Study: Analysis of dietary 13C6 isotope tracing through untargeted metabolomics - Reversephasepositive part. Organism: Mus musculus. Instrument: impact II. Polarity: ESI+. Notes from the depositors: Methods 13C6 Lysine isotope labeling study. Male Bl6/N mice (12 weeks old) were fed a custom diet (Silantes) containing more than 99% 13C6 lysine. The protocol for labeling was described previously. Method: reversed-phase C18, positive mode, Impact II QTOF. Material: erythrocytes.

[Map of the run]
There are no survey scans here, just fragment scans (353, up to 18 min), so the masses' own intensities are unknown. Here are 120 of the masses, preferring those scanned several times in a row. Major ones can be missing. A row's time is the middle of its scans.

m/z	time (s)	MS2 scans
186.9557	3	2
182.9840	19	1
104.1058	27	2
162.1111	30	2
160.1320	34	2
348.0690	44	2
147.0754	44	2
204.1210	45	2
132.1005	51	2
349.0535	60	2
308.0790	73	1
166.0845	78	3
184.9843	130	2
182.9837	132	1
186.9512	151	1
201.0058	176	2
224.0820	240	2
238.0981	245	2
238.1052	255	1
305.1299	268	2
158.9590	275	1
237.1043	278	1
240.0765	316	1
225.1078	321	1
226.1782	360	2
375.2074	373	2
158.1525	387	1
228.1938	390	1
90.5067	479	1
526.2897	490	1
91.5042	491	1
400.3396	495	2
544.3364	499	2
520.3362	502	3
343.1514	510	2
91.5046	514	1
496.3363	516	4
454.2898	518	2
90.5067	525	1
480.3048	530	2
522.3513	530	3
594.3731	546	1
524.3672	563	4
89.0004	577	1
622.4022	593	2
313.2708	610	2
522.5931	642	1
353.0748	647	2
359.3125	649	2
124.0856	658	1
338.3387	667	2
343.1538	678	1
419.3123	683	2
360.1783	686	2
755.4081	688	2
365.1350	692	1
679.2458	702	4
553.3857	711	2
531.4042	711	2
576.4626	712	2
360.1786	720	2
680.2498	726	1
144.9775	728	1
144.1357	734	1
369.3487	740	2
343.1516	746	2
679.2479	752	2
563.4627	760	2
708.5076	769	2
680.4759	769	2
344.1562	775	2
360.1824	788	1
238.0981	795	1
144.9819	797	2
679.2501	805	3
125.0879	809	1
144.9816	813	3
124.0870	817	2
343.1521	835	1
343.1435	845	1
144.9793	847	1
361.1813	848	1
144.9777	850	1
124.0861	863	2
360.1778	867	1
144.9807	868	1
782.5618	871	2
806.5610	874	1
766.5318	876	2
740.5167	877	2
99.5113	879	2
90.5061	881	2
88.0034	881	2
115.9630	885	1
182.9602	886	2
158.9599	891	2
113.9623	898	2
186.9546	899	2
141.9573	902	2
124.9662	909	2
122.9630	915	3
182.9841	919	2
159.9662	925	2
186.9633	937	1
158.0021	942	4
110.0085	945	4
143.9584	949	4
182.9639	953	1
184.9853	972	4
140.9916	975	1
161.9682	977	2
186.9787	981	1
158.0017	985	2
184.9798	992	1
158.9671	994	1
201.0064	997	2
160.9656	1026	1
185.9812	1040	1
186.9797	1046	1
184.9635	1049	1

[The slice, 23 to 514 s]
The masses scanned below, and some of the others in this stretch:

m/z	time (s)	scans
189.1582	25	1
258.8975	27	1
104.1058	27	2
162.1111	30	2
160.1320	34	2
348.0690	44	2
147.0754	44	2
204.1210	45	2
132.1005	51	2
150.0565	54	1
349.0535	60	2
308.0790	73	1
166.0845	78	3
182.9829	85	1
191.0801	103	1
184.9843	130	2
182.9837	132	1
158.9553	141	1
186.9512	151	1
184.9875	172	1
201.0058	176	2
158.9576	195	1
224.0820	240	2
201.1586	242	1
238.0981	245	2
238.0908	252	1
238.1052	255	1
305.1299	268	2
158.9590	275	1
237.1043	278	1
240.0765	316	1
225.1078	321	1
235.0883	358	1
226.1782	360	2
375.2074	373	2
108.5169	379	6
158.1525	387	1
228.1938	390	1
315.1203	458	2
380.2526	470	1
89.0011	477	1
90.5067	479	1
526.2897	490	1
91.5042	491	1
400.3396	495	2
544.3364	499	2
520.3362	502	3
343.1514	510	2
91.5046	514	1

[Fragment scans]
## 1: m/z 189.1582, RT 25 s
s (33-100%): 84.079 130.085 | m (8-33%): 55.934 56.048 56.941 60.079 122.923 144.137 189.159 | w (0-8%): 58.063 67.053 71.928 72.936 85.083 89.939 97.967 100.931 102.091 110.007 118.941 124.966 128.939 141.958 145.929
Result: Ion formula probably C9H21N2O2+. The call may need more than this one scan.
Fragment ions:
- 56.048: C3H6N+
- 60.079: C3H10N+
- 84.079: C5H10N+
- 130.085: C6H12NO2+ (C3H9N lost)
- 144.137: C8H18NO+ (CH3NO lost)
- 189.159: C9H21N2O2+ (precursor)

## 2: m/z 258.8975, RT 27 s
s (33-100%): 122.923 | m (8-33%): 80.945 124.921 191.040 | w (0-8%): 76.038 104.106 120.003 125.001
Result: Likely inorganic or metal-containing ion.

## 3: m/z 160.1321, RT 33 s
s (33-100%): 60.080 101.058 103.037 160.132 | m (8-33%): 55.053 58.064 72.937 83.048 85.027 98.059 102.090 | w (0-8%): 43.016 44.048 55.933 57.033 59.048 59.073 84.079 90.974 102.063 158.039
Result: [M]+ of C8H18NO2; best candidate, uncertain: (2-hydroxy-4-oxopentyl)-trimethylazanium, CC(=O)CC(O)C[N+](C)(C)C. Likely class: Organonitrogen compounds.
Chance of each structure:
- (2-hydroxy-4-oxopentyl)-trimethylazanium, CC(=O)CC(O)C[N+](C)(C)C as [M]+ 0.55
- 4-aminovaleric acid betaine, CC(CCC(=O)[O-])[N+](C)(C)C as [M+H]+ 0.04
- none of these 0.41
Fragment ions:
- 44.048: C2H6N+
- 55.053: C4H7+
- 57.033: C3H5O+
- 58.064: C3H8N+
- 59.048: C3H7O+
- 60.080: C3H10N+
- 83.048: C5H7O+
- 84.079: C5H10N+ (C3H8O2 lost)
- 85.027: C4H5O2+
- 98.059: C5H8NO+
- 101.058: C5H9O2+ (C3H9N lost)
- 102.090: C5H12NO+ (C3H6O lost)
- 160.132: C8H18NO2+ (precursor)

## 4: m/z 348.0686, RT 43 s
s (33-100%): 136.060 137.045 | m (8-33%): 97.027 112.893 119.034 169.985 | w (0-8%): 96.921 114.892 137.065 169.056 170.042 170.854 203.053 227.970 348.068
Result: Likely adenosine 5'-monophosphate, Nc1ncnc2c1ncn2C1OC(COP(=O)(O)O)C(O)C1O (C10H14N5O7P, [M+H]+). Likely class: Purine nucleotides.
Chance of each structure for C10H14N5O7P [M+H]+:
- adenosine 5'-monophosphate, Nc1ncnc2c1ncn2C1OC(COP(=O)(O)O)C(O)C1O 0.72
- 2'-Adenylic acid, Nc1ncnc2c1ncn2C1OC(CO)C(O)C1OP(=O)(O)O 0.05
- 3'-AMP, Nc1ncnc2c1ncn2C1OC(CO)C(OP(=O)(O)O)C1O 0.04
- 7-(5-O-phosphono-ribofuranosyl)-7H-purin-2-amine, N=c1nc2ncn(C3OC(COP(=O)(O)O)C(O)C3O)c2c[nH]1 0.03
- none of these 0.16
Fragment ions:
- 97.027: C5H5O2+
- 119.034: C5H3N4+
- 136.060: C5H6N5+ protonated adenine
- 137.045: C5H5N4O+
- 348.068: C10H15N5O7P+ (precursor)

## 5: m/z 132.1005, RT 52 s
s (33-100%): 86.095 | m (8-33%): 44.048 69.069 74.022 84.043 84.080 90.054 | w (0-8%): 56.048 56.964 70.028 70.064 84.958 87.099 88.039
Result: [M+H]+ of C6H13NO2; a weak lead is Leucine, CC(C)CC(N)C(=O)O or something close to it. Likely class: Carboxylic acids and derivatives.
Fragment ions:
- 44.048: C2H6N+ (C4H8O2 lost)
- 56.048: C3H6N+ (C3H8O2 lost)
- 69.069: C5H9+ (CH5NO2 lost)
- 70.064: C4H8N+ (C2H6O2 lost)
- 74.022: C2H4NO2+ (C4H10 lost)
- 84.043: C4H6NO+
- 84.080: C5H10N+ (CH4O2 lost)
- 86.095: C5H12N+ (CH2O2 lost)
- 90.054: C3H8NO2+ (C3H6 lost)

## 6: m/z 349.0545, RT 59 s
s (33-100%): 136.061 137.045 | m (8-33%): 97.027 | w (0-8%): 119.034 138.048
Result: [M+H]+ of C10H13N4O8P; best candidate, uncertain: Inosine-5'-monophosphate, O=c1nc[nH]c2c1ncn2C1OC(COP(=O)(O)O)C(O)C1O. Likely class: Purine nucleotides.
Chance of each structure for C10H13N4O8P [M+H]+:
- Inosine-5'-monophosphate, O=c1nc[nH]c2c1ncn2C1OC(COP(=O)(O)O)C(O)C1O 0.67
- none of these 0.33
Fragment ions:
- 97.027: C5H5O2+
- 137.045: C5H5N4O+

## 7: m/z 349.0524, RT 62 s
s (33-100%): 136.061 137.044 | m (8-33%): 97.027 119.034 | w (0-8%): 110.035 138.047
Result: [M+H]+ of C10H13N4O8P; best candidate, uncertain: Inosine-5'-monophosphate, O=c1nc[nH]c2c1ncn2C1OC(COP(=O)(O)O)C(O)C1O. Likely class: Purine nucleotides.
Chance of each structure for C10H13N4O8P [M+H]+:
- Inosine-5'-monophosphate, O=c1nc[nH]c2c1ncn2C1OC(COP(=O)(O)O)C(O)C1O 0.67
- none of these 0.33
Fragment ions:
- 97.027: C5H5O2+
- 137.044: C5H5N4O+

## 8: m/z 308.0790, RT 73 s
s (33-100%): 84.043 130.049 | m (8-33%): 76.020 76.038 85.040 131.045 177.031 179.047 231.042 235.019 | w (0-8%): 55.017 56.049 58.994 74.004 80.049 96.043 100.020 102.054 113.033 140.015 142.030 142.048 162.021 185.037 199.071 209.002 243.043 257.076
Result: No confident formula. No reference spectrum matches.

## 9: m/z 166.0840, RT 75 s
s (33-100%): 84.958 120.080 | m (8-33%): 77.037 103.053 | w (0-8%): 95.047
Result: Likely Phenylalanine, NC(Cc1ccccc1)C(=O)O (C9H11NO2, [M+H]+).
Chance of each structure for C9H11NO2 [M+H]+:
- Phenylalanine, NC(Cc1ccccc1)C(=O)O 0.85
- none of these 0.15
Fragment ions:
- 103.053: C8H7+ (CH5NO2 lost)
- 120.080: C8H10N+ phenylalanine immonium

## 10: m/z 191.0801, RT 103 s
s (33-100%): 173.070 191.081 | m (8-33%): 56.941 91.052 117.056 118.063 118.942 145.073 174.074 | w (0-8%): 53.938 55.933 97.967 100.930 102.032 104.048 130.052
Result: Ion formula probably C10H11N2O2+. The call may need more than this one scan.
Fragment ions:
- 91.052: C7H7+
- 102.032: C7H4N+ (C3H7NO2 lost)
- 104.048: C7H6N+ (C3H5NO2 lost)
- 117.056: C8H7N+•
- 173.070: C10H9N2O+ (H2O lost)
- 191.081: C10H11N2O2+ (precursor)

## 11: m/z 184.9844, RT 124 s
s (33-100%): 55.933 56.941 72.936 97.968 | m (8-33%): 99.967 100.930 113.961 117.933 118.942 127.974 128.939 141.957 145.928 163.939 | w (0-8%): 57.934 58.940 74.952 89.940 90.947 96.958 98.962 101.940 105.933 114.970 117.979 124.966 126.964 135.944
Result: Likely inorganic or metal-containing ion.

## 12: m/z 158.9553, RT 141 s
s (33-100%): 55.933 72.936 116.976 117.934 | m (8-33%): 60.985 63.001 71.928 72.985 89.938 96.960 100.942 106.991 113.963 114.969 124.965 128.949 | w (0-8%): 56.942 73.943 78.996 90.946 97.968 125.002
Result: Likely inorganic or metal-containing ion.

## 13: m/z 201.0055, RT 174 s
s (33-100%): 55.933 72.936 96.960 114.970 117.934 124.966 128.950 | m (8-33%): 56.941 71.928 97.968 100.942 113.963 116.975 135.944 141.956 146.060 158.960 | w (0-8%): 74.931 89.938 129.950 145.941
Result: Likely inorganic or metal-containing ion.

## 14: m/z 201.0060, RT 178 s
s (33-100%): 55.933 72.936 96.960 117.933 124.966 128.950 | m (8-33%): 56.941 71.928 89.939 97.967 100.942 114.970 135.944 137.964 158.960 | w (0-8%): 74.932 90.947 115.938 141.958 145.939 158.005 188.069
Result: Likely inorganic or metal-containing ion.

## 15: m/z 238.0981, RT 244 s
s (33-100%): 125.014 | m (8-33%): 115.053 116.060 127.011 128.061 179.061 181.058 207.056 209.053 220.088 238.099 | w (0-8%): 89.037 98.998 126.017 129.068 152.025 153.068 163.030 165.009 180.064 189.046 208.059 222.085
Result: [M+H]+ of C13H16ClNO; probably Ketamine, CNC1(c2ccccc2Cl)CCCCC1=O or a near isomer. Likely class: Benzene and substituted derivatives.
Chance of each structure for C13H16ClNO [M+H]+:
- Ketamine, CNC1(c2ccccc2Cl)CCCCC1=O 0.41
- 1-(2-chlorophenyl)-2-methyliminocyclohexan-1-ol, CN=C1CCCCC1(O)c1ccccc1Cl 0.16
- 2-(2-chlorophenyl)-3-(methylamino)cyclohexan-1-one, CNC1CCCC(=O)C1c1ccccc1Cl 0.04
- none of these 0.39
Fragment ions:
- 89.037: C7H5+
- 115.053: C9H7+
- 125.014: C7H6Cl+
- 128.061: C10H8+•
- 129.068: C10H9+
- 163.030: C10H8Cl+ (C3H9NO lost)
- 179.061: C11H12Cl+ (C2H5NO lost)
- 207.056: C12H12ClO+ (CH5N lost)
- 220.088: C13H15ClN+ (H2O lost)
- 238.099: C13H17ClNO+ (precursor)

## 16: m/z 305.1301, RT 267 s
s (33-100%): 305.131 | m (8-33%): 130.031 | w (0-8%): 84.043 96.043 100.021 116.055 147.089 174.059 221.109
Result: C16H21N2O2S+; most likely C16H20N2O2S as [M+H]+. No structure assigned. This scan alone may not settle the call.
Fragment ions:
- 84.043: C4H6NO+
- 96.043: C5H6NO+
- 100.021: C4H6NS+
- 130.031: C5H8NOS+
- 221.109: C12H17N2S+ (C4H4O2 lost)
- 305.131: C16H21N2O2S+ (precursor)

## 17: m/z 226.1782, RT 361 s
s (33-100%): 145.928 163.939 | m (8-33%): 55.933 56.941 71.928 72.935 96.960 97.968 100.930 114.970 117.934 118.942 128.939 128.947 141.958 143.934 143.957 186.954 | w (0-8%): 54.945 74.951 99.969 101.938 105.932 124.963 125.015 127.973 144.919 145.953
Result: Likely inorganic or metal-containing ion.

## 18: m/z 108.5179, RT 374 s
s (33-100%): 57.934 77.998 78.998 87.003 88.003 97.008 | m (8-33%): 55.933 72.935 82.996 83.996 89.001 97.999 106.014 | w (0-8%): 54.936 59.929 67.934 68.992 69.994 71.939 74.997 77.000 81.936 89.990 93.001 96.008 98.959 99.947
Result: Likely inorganic or metal-containing ion. This scan alone may not settle the call.

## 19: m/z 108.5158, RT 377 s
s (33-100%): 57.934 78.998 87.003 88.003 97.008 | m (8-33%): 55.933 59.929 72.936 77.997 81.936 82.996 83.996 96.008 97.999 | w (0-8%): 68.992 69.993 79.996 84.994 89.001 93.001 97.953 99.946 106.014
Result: Likely inorganic or metal-containing ion. This scan alone may not settle the call.

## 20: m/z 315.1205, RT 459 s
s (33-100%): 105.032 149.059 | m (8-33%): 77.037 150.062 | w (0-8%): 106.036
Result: [M+H]+ of C18H18O5; probably Diethylene glycol dibenzoate, O=C(OCCOCCOC(=O)c1ccccc1)c1ccccc1 or a near isomer.
Chance of each structure for C18H18O5 [M+H]+:
- Diethylene glycol dibenzoate, O=C(OCCOCCOC(=O)c1ccccc1)c1ccccc1 0.42
- none of these 0.58
Fragment ions:
- 77.037: C6H5+
- 105.032: C7H5O+
- 149.059: C9H9O2+

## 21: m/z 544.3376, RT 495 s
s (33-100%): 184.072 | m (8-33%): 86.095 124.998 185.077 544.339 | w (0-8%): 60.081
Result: Tentatively the lipid LPC 20:4 (C28H50NO7P, [M+H]+).
Fragment ions:
- 60.081: C3H10N+
- 86.095: C5H12N+
- 124.998: C2H6O4P+
- 184.072: C5H15NO4P+
- 544.339: C28H51NO7P+ (precursor)

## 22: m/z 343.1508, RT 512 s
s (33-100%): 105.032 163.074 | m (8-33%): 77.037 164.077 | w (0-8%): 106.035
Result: [M+H]+ of C20H22O5; probably Di(propylene glycol) dibenzoate, CC(COCC(C)OC(=O)c1ccccc1)OC(=O)c1ccccc1 or a near isomer. Likely class: Benzene and substituted derivatives.
Chance of each structure for C20H22O5 [M+H]+:
- Di(propylene glycol) dibenzoate, CC(COCC(C)OC(=O)c1ccccc1)OC(=O)c1ccccc1 0.30
- 2-(2-benzoyloxypropoxy)propyl benzoate, CC(COC(=O)c1ccccc1)OCC(C)OC(=O)c1ccccc1 0.11
- 3-(3-benzoyloxypropoxy)propyl benzoate, O=C(OCCCOCCCOC(=O)c1ccccc1)c1ccccc1 0.10
- 2-(1-benzoyloxypropan-2-yloxy)propyl benzoate, CC(COC(=O)c1ccccc1)OC(C)COC(=O)c1ccccc1 0.09
- none of these 0.40
Fragment ions:
- 77.037: C6H5+
- 105.032: C7H5O+
- 163.074: C10H11O2+

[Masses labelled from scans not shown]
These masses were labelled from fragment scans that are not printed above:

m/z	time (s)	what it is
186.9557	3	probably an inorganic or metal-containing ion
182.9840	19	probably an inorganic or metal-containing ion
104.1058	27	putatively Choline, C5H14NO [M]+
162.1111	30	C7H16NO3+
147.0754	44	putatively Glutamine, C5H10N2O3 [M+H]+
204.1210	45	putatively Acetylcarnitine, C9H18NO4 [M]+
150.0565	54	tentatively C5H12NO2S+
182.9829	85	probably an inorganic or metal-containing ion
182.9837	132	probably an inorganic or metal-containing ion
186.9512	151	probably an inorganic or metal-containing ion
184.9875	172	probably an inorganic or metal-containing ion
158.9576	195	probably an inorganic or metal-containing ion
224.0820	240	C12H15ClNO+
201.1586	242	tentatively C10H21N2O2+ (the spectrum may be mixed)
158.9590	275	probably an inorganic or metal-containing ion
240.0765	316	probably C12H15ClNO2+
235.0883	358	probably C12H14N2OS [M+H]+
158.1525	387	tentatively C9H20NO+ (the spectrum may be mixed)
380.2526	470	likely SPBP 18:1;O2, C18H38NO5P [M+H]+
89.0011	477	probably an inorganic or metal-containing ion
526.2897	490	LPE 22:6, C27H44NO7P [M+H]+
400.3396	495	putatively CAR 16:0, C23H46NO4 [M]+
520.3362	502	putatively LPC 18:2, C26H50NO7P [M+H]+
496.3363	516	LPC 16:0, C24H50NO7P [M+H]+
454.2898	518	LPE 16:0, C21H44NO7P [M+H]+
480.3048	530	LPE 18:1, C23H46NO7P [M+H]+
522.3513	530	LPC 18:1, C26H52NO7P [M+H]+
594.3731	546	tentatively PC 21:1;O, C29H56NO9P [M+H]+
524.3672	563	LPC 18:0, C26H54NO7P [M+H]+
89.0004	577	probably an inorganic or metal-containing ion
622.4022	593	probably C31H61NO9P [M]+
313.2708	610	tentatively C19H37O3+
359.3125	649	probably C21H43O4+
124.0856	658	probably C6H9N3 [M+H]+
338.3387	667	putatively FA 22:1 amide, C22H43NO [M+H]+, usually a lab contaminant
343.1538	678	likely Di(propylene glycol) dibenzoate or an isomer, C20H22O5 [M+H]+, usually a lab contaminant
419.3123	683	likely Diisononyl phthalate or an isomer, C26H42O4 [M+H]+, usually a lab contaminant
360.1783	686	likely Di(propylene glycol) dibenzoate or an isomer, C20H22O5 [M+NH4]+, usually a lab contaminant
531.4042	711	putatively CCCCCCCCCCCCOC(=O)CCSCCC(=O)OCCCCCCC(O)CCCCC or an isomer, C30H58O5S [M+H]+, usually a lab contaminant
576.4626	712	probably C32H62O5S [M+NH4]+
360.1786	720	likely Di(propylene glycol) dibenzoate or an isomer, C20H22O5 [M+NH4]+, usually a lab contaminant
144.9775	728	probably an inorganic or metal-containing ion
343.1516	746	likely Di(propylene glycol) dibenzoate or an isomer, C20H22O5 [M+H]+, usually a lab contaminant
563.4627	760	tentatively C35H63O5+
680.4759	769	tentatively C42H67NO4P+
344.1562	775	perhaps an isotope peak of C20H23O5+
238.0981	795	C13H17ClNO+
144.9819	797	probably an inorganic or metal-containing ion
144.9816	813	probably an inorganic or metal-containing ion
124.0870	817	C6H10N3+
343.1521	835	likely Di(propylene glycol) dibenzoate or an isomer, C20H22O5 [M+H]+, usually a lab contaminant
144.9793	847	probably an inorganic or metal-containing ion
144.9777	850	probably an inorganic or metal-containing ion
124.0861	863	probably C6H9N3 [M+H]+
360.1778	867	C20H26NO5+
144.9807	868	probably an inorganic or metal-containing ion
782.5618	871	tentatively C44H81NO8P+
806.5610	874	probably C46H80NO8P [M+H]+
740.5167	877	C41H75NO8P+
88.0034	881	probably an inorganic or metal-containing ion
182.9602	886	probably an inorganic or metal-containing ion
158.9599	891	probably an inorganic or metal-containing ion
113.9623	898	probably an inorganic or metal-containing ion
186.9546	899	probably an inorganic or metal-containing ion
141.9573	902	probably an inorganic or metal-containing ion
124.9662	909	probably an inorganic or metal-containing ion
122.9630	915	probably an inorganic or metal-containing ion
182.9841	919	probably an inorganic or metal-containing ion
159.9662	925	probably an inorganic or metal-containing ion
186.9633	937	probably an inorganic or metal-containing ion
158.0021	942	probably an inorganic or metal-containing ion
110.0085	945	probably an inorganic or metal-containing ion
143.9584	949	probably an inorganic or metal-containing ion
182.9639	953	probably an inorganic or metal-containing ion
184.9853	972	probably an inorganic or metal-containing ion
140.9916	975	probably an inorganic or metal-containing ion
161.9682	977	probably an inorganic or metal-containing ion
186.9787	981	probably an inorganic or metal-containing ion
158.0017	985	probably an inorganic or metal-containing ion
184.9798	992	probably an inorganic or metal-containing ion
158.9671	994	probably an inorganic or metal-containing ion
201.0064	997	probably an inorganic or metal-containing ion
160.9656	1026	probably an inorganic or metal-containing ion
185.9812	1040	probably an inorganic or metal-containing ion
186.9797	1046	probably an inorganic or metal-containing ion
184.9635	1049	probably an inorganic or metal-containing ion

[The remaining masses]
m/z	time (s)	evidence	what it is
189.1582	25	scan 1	tentatively C9H21N2O2+
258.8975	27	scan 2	probably an inorganic or metal-containing ion
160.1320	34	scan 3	tentatively (2-hydroxy-4-oxopentyl)-trimethylazanium, C8H18NO2 [M]+
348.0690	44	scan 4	likely adenosine 5'-monophosphate, C10H14N5O7P [M+H]+
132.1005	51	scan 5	tentatively Leucine or an isomer, C6H13NO2 [M+H]+
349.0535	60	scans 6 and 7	tentatively Inosine-5'-monophosphate, C10H13N4O8P [M+H]+
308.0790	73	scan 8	unassigned
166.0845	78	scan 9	likely Phenylalanine, C9H11NO2 [M+H]+
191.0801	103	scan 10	tentatively C10H11N2O2+
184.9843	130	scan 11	probably an inorganic or metal-containing ion
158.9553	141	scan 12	probably an inorganic or metal-containing ion
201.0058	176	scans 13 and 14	probably an inorganic or metal-containing ion
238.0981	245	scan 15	likely Ketamine or an isomer, C13H16ClNO [M+H]+
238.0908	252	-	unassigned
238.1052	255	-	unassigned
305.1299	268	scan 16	probably C16H20N2O2S [M+H]+
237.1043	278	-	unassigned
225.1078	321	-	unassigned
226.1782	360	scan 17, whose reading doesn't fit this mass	unassigned
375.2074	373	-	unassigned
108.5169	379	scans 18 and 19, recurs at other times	probably an inorganic or metal-containing ion (perhaps background, or a peak's tail)
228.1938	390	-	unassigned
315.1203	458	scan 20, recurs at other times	likely Diethylene glycol dibenzoate or an isomer, C18H18O5 [M+H]+, usually a lab contaminant (perhaps background, or a peak's tail)
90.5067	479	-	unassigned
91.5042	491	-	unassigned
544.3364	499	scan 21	tentatively LPC 20:4, C28H50NO7P [M+H]+
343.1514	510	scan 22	likely Di(propylene glycol) dibenzoate or an isomer, C20H22O5 [M+H]+, usually a lab contaminant
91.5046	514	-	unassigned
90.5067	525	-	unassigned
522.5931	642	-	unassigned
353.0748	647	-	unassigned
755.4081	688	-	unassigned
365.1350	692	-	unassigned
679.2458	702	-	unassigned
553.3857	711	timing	probably [M+Na]+ of the molecule that gives 531.4042 (putatively CCCCCCCCCCCCOC(=O)CCSCCC(=O)OCCCCCCC(O)CCCCC or an isomer), usually a lab contaminant
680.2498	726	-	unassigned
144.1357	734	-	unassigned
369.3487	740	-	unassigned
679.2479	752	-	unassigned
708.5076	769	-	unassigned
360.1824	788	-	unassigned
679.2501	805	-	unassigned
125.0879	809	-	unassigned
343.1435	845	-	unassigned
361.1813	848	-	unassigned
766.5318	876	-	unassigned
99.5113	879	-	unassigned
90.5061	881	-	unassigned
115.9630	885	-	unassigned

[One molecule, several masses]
- At 711 s, 2 masses probably come from one molecule, putatively CCCCCCCCCCCCOC(=O)CCSCCC(=O)OCCCCCCC(O)CCCCC or an isomer (C30H58O5S), usually a lab contaminant: 531.4042 [M+H]+ and 553.3857 [M+Na]+.